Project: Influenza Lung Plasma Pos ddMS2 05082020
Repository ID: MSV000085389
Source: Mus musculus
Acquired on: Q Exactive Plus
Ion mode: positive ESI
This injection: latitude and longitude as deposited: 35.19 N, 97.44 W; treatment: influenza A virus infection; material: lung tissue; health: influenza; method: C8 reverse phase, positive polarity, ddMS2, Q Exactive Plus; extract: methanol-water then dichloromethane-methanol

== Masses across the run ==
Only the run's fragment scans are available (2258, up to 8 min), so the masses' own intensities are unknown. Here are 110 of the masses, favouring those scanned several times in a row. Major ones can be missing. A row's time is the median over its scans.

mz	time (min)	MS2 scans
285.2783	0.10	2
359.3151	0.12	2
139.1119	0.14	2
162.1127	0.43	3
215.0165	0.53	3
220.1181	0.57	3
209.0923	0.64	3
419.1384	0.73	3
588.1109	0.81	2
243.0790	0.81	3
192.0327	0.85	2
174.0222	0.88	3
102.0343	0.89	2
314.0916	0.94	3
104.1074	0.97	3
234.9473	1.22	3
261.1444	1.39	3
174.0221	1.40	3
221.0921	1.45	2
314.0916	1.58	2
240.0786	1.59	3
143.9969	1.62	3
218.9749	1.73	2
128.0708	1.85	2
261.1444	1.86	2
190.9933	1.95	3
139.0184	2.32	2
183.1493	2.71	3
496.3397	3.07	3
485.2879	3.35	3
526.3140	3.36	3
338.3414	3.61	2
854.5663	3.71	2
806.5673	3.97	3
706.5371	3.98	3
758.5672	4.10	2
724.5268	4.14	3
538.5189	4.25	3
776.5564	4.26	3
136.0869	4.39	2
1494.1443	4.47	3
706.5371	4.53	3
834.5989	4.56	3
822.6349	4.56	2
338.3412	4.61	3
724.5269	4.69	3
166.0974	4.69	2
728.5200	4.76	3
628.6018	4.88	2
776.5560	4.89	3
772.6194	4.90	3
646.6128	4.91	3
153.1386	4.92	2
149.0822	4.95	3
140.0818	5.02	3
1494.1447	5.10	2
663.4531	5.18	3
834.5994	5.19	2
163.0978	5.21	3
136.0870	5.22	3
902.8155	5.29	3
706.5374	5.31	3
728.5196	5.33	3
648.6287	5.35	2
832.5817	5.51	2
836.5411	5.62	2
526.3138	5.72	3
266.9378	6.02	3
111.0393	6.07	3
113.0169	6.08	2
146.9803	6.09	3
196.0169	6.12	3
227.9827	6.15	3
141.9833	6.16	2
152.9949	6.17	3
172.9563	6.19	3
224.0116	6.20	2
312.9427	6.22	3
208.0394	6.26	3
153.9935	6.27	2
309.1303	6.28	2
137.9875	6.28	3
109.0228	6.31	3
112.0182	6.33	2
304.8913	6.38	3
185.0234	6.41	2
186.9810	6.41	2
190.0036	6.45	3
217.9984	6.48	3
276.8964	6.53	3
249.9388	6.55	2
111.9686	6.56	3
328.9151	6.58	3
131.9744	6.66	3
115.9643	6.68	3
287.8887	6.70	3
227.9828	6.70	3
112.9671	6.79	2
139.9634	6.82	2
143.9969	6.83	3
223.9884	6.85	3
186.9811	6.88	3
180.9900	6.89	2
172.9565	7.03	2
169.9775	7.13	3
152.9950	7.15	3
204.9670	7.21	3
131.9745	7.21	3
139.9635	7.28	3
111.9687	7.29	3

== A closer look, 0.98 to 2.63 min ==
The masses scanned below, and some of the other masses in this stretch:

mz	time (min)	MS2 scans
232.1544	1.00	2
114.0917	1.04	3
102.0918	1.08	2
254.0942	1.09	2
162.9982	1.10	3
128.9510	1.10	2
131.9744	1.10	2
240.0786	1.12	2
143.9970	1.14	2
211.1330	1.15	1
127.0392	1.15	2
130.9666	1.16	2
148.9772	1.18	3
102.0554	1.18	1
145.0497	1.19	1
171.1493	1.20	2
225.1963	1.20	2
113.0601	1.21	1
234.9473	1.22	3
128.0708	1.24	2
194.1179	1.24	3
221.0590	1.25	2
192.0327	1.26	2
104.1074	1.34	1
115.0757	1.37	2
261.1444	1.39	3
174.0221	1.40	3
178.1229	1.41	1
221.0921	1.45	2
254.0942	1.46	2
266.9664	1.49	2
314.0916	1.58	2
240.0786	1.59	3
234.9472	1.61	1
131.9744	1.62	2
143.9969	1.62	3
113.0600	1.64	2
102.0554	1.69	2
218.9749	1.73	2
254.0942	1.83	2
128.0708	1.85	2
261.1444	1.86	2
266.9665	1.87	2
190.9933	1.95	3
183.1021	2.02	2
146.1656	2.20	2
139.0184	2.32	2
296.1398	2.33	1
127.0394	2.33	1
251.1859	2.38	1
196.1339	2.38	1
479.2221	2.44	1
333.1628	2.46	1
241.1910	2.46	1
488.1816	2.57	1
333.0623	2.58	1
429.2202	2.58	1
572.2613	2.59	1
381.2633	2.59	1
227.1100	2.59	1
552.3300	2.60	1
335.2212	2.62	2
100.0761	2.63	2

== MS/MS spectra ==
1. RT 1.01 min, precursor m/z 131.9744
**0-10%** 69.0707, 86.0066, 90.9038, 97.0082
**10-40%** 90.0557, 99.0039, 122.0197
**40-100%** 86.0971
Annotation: Unassigned.

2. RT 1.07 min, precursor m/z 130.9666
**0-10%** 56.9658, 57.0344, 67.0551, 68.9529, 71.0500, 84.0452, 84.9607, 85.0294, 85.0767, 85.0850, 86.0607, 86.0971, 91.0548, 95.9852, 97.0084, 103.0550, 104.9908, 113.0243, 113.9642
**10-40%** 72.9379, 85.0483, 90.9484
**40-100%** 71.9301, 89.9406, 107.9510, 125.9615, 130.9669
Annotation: Likely inorganic or metal-containing ion.

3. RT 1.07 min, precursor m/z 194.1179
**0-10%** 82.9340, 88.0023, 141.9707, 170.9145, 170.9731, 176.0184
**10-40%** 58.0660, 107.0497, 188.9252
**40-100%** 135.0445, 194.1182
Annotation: [M]+ of C11H16NO2; a weak lead is (4-carboxyphenyl)methyl-trimethylazanium, C[N+](C)(C)Cc1ccc(C(=O)O)cc1 or something close to it.
Fragment ions:
58.0660 = C3H8N+
107.0497 = C7H7O+ (loss of C4H9NO)
135.0445 = C8H7O2+ (loss of C3H9N)
194.1182 = C11H16NO2+ (precursor)
Candidates for C11H16NO2 [M]+, with the chance of each:
(4-carboxyphenyl)methyl-trimethylazanium, C[N+](C)(C)Cc1ccc(C(=O)O)cc1: 45%
(3-carboxyphenyl)methyl-trimethylazanium, C[N+](C)(C)Cc1cccc(C(=O)O)c1: 3%
other: 52%

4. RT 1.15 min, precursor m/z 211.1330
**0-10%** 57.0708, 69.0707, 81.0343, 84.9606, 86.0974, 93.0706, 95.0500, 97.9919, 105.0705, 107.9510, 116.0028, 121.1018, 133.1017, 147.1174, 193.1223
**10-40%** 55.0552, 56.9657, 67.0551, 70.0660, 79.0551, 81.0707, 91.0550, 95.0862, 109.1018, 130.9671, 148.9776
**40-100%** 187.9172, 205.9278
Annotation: By mass alone: 147.1174 C11H15+, 133.1017 C10H13+, 121.1018 C9H13+, 109.1018 C8H13+, 105.0705 C8H9+, 95.0862 C7H11+, 95.0500 C6H7O+, 93.0706 C7H9+, 91.0550 C7H7+, 86.0974 C5H12N+, 81.0707 C6H9+, 81.0343 C5H5O+, 79.0551 C6H7+, 69.0707 C5H9+, 67.0551 C5H7+, 57.0708 C4H9+, 55.0552 C4H7+.

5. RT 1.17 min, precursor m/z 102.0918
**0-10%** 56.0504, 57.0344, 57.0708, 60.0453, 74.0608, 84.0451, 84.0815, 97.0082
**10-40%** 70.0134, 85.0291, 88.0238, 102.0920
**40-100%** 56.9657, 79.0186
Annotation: Tentative composition C5H12NO+. A better scan would help confirm this. Much of the strong signal is not assigned to this ion.

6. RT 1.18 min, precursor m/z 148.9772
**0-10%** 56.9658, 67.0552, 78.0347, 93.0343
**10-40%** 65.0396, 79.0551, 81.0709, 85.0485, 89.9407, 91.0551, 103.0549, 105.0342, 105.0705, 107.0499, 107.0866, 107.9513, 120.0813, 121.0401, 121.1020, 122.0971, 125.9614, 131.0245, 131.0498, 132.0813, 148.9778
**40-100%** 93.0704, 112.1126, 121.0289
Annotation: Not annotated.

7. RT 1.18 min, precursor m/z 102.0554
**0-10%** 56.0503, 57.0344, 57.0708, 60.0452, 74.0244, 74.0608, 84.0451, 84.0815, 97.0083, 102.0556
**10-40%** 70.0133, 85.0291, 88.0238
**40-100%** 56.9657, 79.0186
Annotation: Tentative composition C4H8NO2+. Much of the strong signal is not assigned to this ion.

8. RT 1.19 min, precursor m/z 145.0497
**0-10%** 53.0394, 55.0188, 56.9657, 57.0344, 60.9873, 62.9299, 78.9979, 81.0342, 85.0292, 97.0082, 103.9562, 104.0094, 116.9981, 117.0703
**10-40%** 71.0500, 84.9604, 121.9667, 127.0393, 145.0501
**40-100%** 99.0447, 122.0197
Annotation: Composition C6H9O4+; not identified further.
Fragment ions:
53.0394 = C4H5+ (loss of C2H4O4)
55.0188 = C3H3O+ (loss of C3H6O3)
57.0344 = C3H5O+ (loss of C3H4O3)
71.0500 = C4H7O+ (loss of C2H2O3)
81.0342 = C5H5O+ (loss of CH2O2 + H2O)
85.0292 = C4H5O2+ (loss of C2H4O2)
99.0447 = C5H7O2+ (loss of CH2O2)
127.0393 = C6H7O3+ (loss of H2O)
145.0501 = C6H9O4+ (precursor)

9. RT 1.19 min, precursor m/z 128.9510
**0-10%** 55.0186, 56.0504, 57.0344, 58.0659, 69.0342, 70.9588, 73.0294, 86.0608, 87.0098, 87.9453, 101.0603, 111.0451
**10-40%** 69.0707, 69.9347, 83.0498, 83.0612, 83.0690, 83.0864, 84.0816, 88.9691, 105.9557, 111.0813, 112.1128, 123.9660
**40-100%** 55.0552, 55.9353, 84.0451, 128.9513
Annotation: No annotation.

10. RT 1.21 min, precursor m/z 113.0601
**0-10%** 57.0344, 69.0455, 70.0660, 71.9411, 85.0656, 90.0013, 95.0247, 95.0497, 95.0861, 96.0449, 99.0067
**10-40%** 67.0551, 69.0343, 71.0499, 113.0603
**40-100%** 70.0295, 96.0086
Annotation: Likely formula C6H8O2 ([M+H]+, ion C6H9O2+).

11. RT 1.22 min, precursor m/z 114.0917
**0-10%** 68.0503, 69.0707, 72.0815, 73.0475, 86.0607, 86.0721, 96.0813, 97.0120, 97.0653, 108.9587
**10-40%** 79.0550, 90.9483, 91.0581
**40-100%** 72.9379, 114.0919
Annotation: Likely formula C6H11NO ([M+H]+, ion C6H12NO+).

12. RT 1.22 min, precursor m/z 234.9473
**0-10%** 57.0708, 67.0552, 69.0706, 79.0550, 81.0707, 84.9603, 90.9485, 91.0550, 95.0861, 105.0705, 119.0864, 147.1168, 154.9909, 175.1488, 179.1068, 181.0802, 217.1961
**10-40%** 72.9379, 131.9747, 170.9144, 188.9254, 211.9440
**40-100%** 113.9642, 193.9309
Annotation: Likely inorganic or metal-containing ion.

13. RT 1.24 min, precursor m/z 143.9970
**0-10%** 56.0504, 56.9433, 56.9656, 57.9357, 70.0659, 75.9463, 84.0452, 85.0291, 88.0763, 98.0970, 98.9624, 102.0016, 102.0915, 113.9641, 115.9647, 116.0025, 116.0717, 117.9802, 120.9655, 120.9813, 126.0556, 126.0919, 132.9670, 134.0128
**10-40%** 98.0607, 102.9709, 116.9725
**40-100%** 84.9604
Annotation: Likely calcium adduct ion: CaC4H5N2Na+. A better scan would help confirm this.

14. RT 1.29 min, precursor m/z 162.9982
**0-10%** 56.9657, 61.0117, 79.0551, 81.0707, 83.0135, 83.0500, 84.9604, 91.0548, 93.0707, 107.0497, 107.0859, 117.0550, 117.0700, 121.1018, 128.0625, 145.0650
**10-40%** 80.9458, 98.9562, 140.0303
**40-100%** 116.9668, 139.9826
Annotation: Likely inorganic or metal-containing ion. A better scan would help confirm this.

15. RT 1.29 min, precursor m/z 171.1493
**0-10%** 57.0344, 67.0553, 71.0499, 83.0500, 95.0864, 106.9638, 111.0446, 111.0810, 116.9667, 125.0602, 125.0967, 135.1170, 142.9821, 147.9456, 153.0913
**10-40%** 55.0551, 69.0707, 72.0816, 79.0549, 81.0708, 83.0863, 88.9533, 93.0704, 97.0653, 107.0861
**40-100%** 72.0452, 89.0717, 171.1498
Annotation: Likely formula C9H18N2O ([M+H]+, ion C9H19N2O+).
Fragment ions:
55.0551 = C4H7+
57.0344 = C3H5O+
67.0553 = C5H7+
69.0707 = C5H9+
71.0499 = C4H7O+
72.0452 = C3H6NO+ (loss of C6H13N)
72.0816 = C4H10N+ (loss of C5H9NO)
79.0549 = C6H7+
81.0708 = C6H9+ (loss of C3H10N2O)
83.0500 = C5H7O+ (loss of C4H12N2)
83.0863 = C6H11+ (loss of C3H8N2O)
89.0717 = C3H9N2O+ (loss of C6H10)
93.0704 = C7H9+
95.0864 = C7H11+ (loss of C2H8N2O)
97.0653 = C6H9O+ (loss of C3H10N2)
107.0861 = C8H11+
111.0810 = C7H11O+ (loss of C2H8N2)
125.0967 = C8H13O+ (loss of CH6N2)
171.1498 = C9H19N2O+ (precursor)

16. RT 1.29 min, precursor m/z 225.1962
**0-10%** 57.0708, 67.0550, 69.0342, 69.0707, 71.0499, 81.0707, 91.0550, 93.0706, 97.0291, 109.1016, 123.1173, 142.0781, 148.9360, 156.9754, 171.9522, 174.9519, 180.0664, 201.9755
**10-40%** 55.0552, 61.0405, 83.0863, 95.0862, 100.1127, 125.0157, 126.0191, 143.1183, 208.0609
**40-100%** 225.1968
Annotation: Likely Dicyclohexylurea, O=C(NC1CCCCC1)NC1CCCCC1 (C13H24N2O, [M+H]+). Class: Organic carbonic acids and derivatives.
Fragment ions:
55.0552 = C4H7+
57.0708 = C4H9+
67.0550 = C5H7+
69.0342 = C4H5O+
69.0707 = C5H9+
71.0499 = C4H7O+
81.0707 = C6H9+
83.0863 = C6H11+ (*C1CCCCC1)
91.0550 = C7H7+
93.0706 = C7H9+
95.0862 = C7H11+
100.1127 = C6H14N+ (*NC1CCCCC1)
109.1016 = C8H13+
123.1173 = C9H15+
143.1183 = C7H15N2O+ (*NC(=O)NC1CCCCC1)
225.1968 = C13H25N2O+ (precursor)
Candidates for C13H24N2O [M+H]+, with the chance of each:
Dicyclohexylurea, O=C(NC1CCCCC1)NC1CCCCC1: 77%
other: 23%

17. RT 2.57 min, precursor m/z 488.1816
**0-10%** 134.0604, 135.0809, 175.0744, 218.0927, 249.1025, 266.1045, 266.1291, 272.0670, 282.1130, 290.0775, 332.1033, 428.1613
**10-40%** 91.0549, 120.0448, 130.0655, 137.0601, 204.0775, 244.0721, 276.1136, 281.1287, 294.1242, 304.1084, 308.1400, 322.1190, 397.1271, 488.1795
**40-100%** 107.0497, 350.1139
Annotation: Likely formula C27H25N3O6 ([M+H]+, ion C27H26N3O6+).
Fragment ions:
91.0549 = C7H7+
107.0497 = C7H7O+
120.0448 = C7H6NO+
130.0655 = C9H8N+
134.0604 = C8H8NO+
135.0809 = C9H11O+
137.0601 = C8H9O2+
204.0775 = C10H10N3O2+
218.0927 = C11H12N3O2+
244.0721 = C12H10N3O3+
249.1025 = C16H13N2O+
266.1045 = C13H16NO5+
266.1291 = C16H16N3O+
272.0670 = C13H10N3O4+
276.1136 = C17H14N3O+
281.1287 = C17H17N2O2+
282.1130 = C17H16NO3+
290.0775 = C13H12N3O5+
294.1242 = C17H16N3O2+
304.1084 = C18H14N3O2+
308.1400 = C18H18N3O2+
322.1190 = C18H16N3O3+
332.1033 = C19H14N3O3+
350.1139 = C19H16N3O4+
397.1271 = C20H19N3O6+•
428.1613 = C25H22N3O4+ (loss of C2H4O2)
488.1795 = C27H26N3O6+ (precursor)

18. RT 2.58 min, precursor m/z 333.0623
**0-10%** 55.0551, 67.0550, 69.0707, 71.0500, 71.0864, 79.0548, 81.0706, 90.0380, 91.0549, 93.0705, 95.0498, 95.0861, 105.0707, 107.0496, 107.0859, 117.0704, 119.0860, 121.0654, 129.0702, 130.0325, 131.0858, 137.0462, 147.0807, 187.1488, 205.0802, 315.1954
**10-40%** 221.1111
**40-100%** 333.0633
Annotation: By mass alone: 131.0858 C10H11+, 129.0702 C10H9+, 121.0654 C8H9O+, 119.0860 C9H11+, 117.0704 C9H9+, 107.0859 C8H11+, 105.0707 C8H9+, 95.0861 C7H11+, 95.0498 C6H7O+, 93.0705 C7H9+, 91.0549 C7H7+, 81.0706 C6H9+, 79.0548 C6H7+, 71.0864 C5H11+, 71.0500 C4H7O+, 69.0707 C5H9+, 67.0550 C5H7+, 55.0551 C4H7+. Possible markers: 91.0549 (benzyl or tropylium).

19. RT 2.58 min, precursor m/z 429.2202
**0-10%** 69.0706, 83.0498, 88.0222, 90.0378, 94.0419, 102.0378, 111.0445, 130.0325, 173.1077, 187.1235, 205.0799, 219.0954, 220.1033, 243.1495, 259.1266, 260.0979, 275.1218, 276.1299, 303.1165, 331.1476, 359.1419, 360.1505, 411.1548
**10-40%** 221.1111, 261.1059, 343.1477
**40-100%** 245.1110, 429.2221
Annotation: By mass alone: 69.0706 C5H9+. Ranked ion formulas (unconfirmed): C24H33N2O3S+, score 0.41.

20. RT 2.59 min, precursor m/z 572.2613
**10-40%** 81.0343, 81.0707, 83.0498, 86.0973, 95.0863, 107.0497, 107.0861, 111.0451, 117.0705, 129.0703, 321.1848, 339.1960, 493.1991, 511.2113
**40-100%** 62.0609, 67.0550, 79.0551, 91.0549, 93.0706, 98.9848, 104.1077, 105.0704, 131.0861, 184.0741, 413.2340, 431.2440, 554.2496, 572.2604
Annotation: Losses from the precursor: C2H8NO4P to 431.2440. Ranked ion formulas (unconfirmed): C27H43NO10P+, score 0.72; C32H39NNaO7+, score 0.13. Top candidate: [M+H]+ of C27H42NO10P. If C27H43NO10P+: peaks explained: 511.2113 C25H36O9P+, 493.1991 C25H34O8P+, 321.1848 C15H30O5P+, 184.0741 C5H15NO4P+, 131.0861 C10H11+, 129.0703 C10H9+, 117.0705 C9H9+, 111.0451 C6H7O2+, 107.0861 C8H11+, 107.0497 C7H7O+, 105.0704 C8H9+, 104.1077 C5H14NO+, 98.9848 H4O4P+, 95.0863 C7H11+, 93.0706 C7H9+, 91.0549 C7H7+, 86.0973 C5H12N+, 83.0498 C5H7O+, 81.0707 C6H9+, 81.0343 C5H5O+, 79.0551 C6H7+, 67.0550 C5H7+, 62.0609 C2H8NO+.

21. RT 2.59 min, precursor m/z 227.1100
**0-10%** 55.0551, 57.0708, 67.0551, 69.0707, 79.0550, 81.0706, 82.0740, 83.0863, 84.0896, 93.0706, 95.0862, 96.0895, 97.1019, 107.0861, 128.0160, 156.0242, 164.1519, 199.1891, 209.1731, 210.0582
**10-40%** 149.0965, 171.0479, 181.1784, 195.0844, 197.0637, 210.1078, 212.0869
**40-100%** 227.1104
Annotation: Likely formula C12H18O2S ([M+H]+, ion C12H19O2S+).
Fragment ions:
55.0551 = C4H7+
57.0708 = C4H9+
67.0551 = C5H7+
69.0707 = C5H9+
79.0550 = C6H7+
81.0706 = C6H9+
83.0863 = C6H11+
93.0706 = C7H9+
95.0862 = C7H11+
97.1019 = C7H13+
107.0861 = C8H11+
149.0965 = C10H13O+ (loss of C2H6OS)
156.0242 = C7H8O2S+•
171.0479 = C8H11O2S+ (loss of C4H8)
195.0844 = C11H15OS+ (loss of CH4O)
197.0637 = C10H13O2S+ (loss of C2H6)
210.1078 = C12H18OS+•
212.0869 = C11H16O2S+•
227.1104 = C12H19O2S+ (precursor)

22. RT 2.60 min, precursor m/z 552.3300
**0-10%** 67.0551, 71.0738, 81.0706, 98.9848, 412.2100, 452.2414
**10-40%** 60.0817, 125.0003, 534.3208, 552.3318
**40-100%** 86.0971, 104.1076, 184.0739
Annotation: Tentatively the lipid LPC 18:2;O2 (C26H50NO9P, [M+H]+).
Fragment ions:
60.0817 = C3H10N+
86.0971 = C5H12N+
98.9848 = H4O4P+
104.1076 = C5H14NO+
125.0003 = C2H6O4P+
184.0739 = C5H15NO4P+
452.2414 = C20H39NO8P+
534.3208 = C26H49NO8P+ (loss of H2O)
552.3318 = C26H51NO9P+ (precursor)

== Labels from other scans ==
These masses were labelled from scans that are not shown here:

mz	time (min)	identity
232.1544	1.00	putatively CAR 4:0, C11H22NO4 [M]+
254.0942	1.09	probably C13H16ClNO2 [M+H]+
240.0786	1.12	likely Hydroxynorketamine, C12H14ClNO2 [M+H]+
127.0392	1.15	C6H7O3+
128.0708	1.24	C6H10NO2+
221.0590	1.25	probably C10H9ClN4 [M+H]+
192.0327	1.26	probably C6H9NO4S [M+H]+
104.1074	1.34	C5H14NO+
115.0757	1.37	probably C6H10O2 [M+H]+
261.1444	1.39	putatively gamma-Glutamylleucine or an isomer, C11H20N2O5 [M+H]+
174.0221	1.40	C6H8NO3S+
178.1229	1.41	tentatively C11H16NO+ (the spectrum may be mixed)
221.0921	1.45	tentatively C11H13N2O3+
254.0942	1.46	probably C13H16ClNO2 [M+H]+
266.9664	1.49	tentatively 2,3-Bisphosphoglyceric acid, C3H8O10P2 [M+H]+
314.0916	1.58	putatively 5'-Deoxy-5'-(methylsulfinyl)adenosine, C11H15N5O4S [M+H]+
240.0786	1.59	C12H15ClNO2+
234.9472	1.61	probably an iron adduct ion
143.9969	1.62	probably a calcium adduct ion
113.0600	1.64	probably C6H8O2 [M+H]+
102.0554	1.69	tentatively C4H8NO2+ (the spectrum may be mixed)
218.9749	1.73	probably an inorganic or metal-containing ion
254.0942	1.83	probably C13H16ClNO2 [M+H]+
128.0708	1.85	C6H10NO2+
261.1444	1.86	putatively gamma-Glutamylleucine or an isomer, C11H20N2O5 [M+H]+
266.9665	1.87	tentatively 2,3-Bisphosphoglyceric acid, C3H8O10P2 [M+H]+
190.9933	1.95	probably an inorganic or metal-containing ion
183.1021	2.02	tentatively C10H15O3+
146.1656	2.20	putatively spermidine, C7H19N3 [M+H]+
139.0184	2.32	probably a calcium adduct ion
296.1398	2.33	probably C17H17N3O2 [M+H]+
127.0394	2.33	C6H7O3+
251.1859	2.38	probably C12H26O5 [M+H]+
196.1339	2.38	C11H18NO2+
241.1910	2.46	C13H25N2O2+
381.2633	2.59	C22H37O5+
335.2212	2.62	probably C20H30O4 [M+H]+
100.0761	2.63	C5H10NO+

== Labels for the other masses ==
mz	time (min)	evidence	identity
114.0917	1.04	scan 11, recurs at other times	probably C6H11NO [M+H]+ (perhaps background, or a peak's tail)
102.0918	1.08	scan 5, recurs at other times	tentatively C5H12NO+ (the spectrum may be mixed) (perhaps background, or a peak's tail)
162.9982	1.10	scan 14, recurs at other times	probably an inorganic or metal-containing ion (perhaps background, or a peak's tail)
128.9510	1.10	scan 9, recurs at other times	unknown (perhaps background, or a peak's tail)
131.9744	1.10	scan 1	unknown
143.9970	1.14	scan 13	probably a calcium adduct ion
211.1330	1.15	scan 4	unknown
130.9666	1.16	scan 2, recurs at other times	probably an inorganic or metal-containing ion (perhaps background, or a peak's tail)
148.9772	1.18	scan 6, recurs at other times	unknown (perhaps background, or a peak's tail)
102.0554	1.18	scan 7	tentatively C4H8NO2+ (the spectrum may be mixed)
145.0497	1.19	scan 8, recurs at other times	C6H9O4+ (perhaps background, or a peak's tail)
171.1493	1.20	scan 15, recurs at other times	probably C9H18N2O [M+H]+ (perhaps background, or a peak's tail)
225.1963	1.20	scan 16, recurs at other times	likely Dicyclohexylurea, C13H24N2O [M+H]+, usually a lab contaminant (perhaps background, or a peak's tail)
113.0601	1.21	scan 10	probably C6H8O2 [M+H]+
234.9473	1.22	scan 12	probably an inorganic or metal-containing ion
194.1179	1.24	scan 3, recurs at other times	tentatively (4-carboxyphenyl)methyl-trimethylazanium or an isomer, C11H16NO2 [M]+, usually a lab contaminant (perhaps background, or a peak's tail)
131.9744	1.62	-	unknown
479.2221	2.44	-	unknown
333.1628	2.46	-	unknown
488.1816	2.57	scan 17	probably C27H25N3O6 [M+H]+
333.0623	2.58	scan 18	unknown
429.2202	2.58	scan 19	unknown
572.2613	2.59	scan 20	unknown
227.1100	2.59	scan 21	probably C12H18O2S [M+H]+
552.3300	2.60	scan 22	tentatively LPC 18:2;O2, C26H50NO9P [M+H]+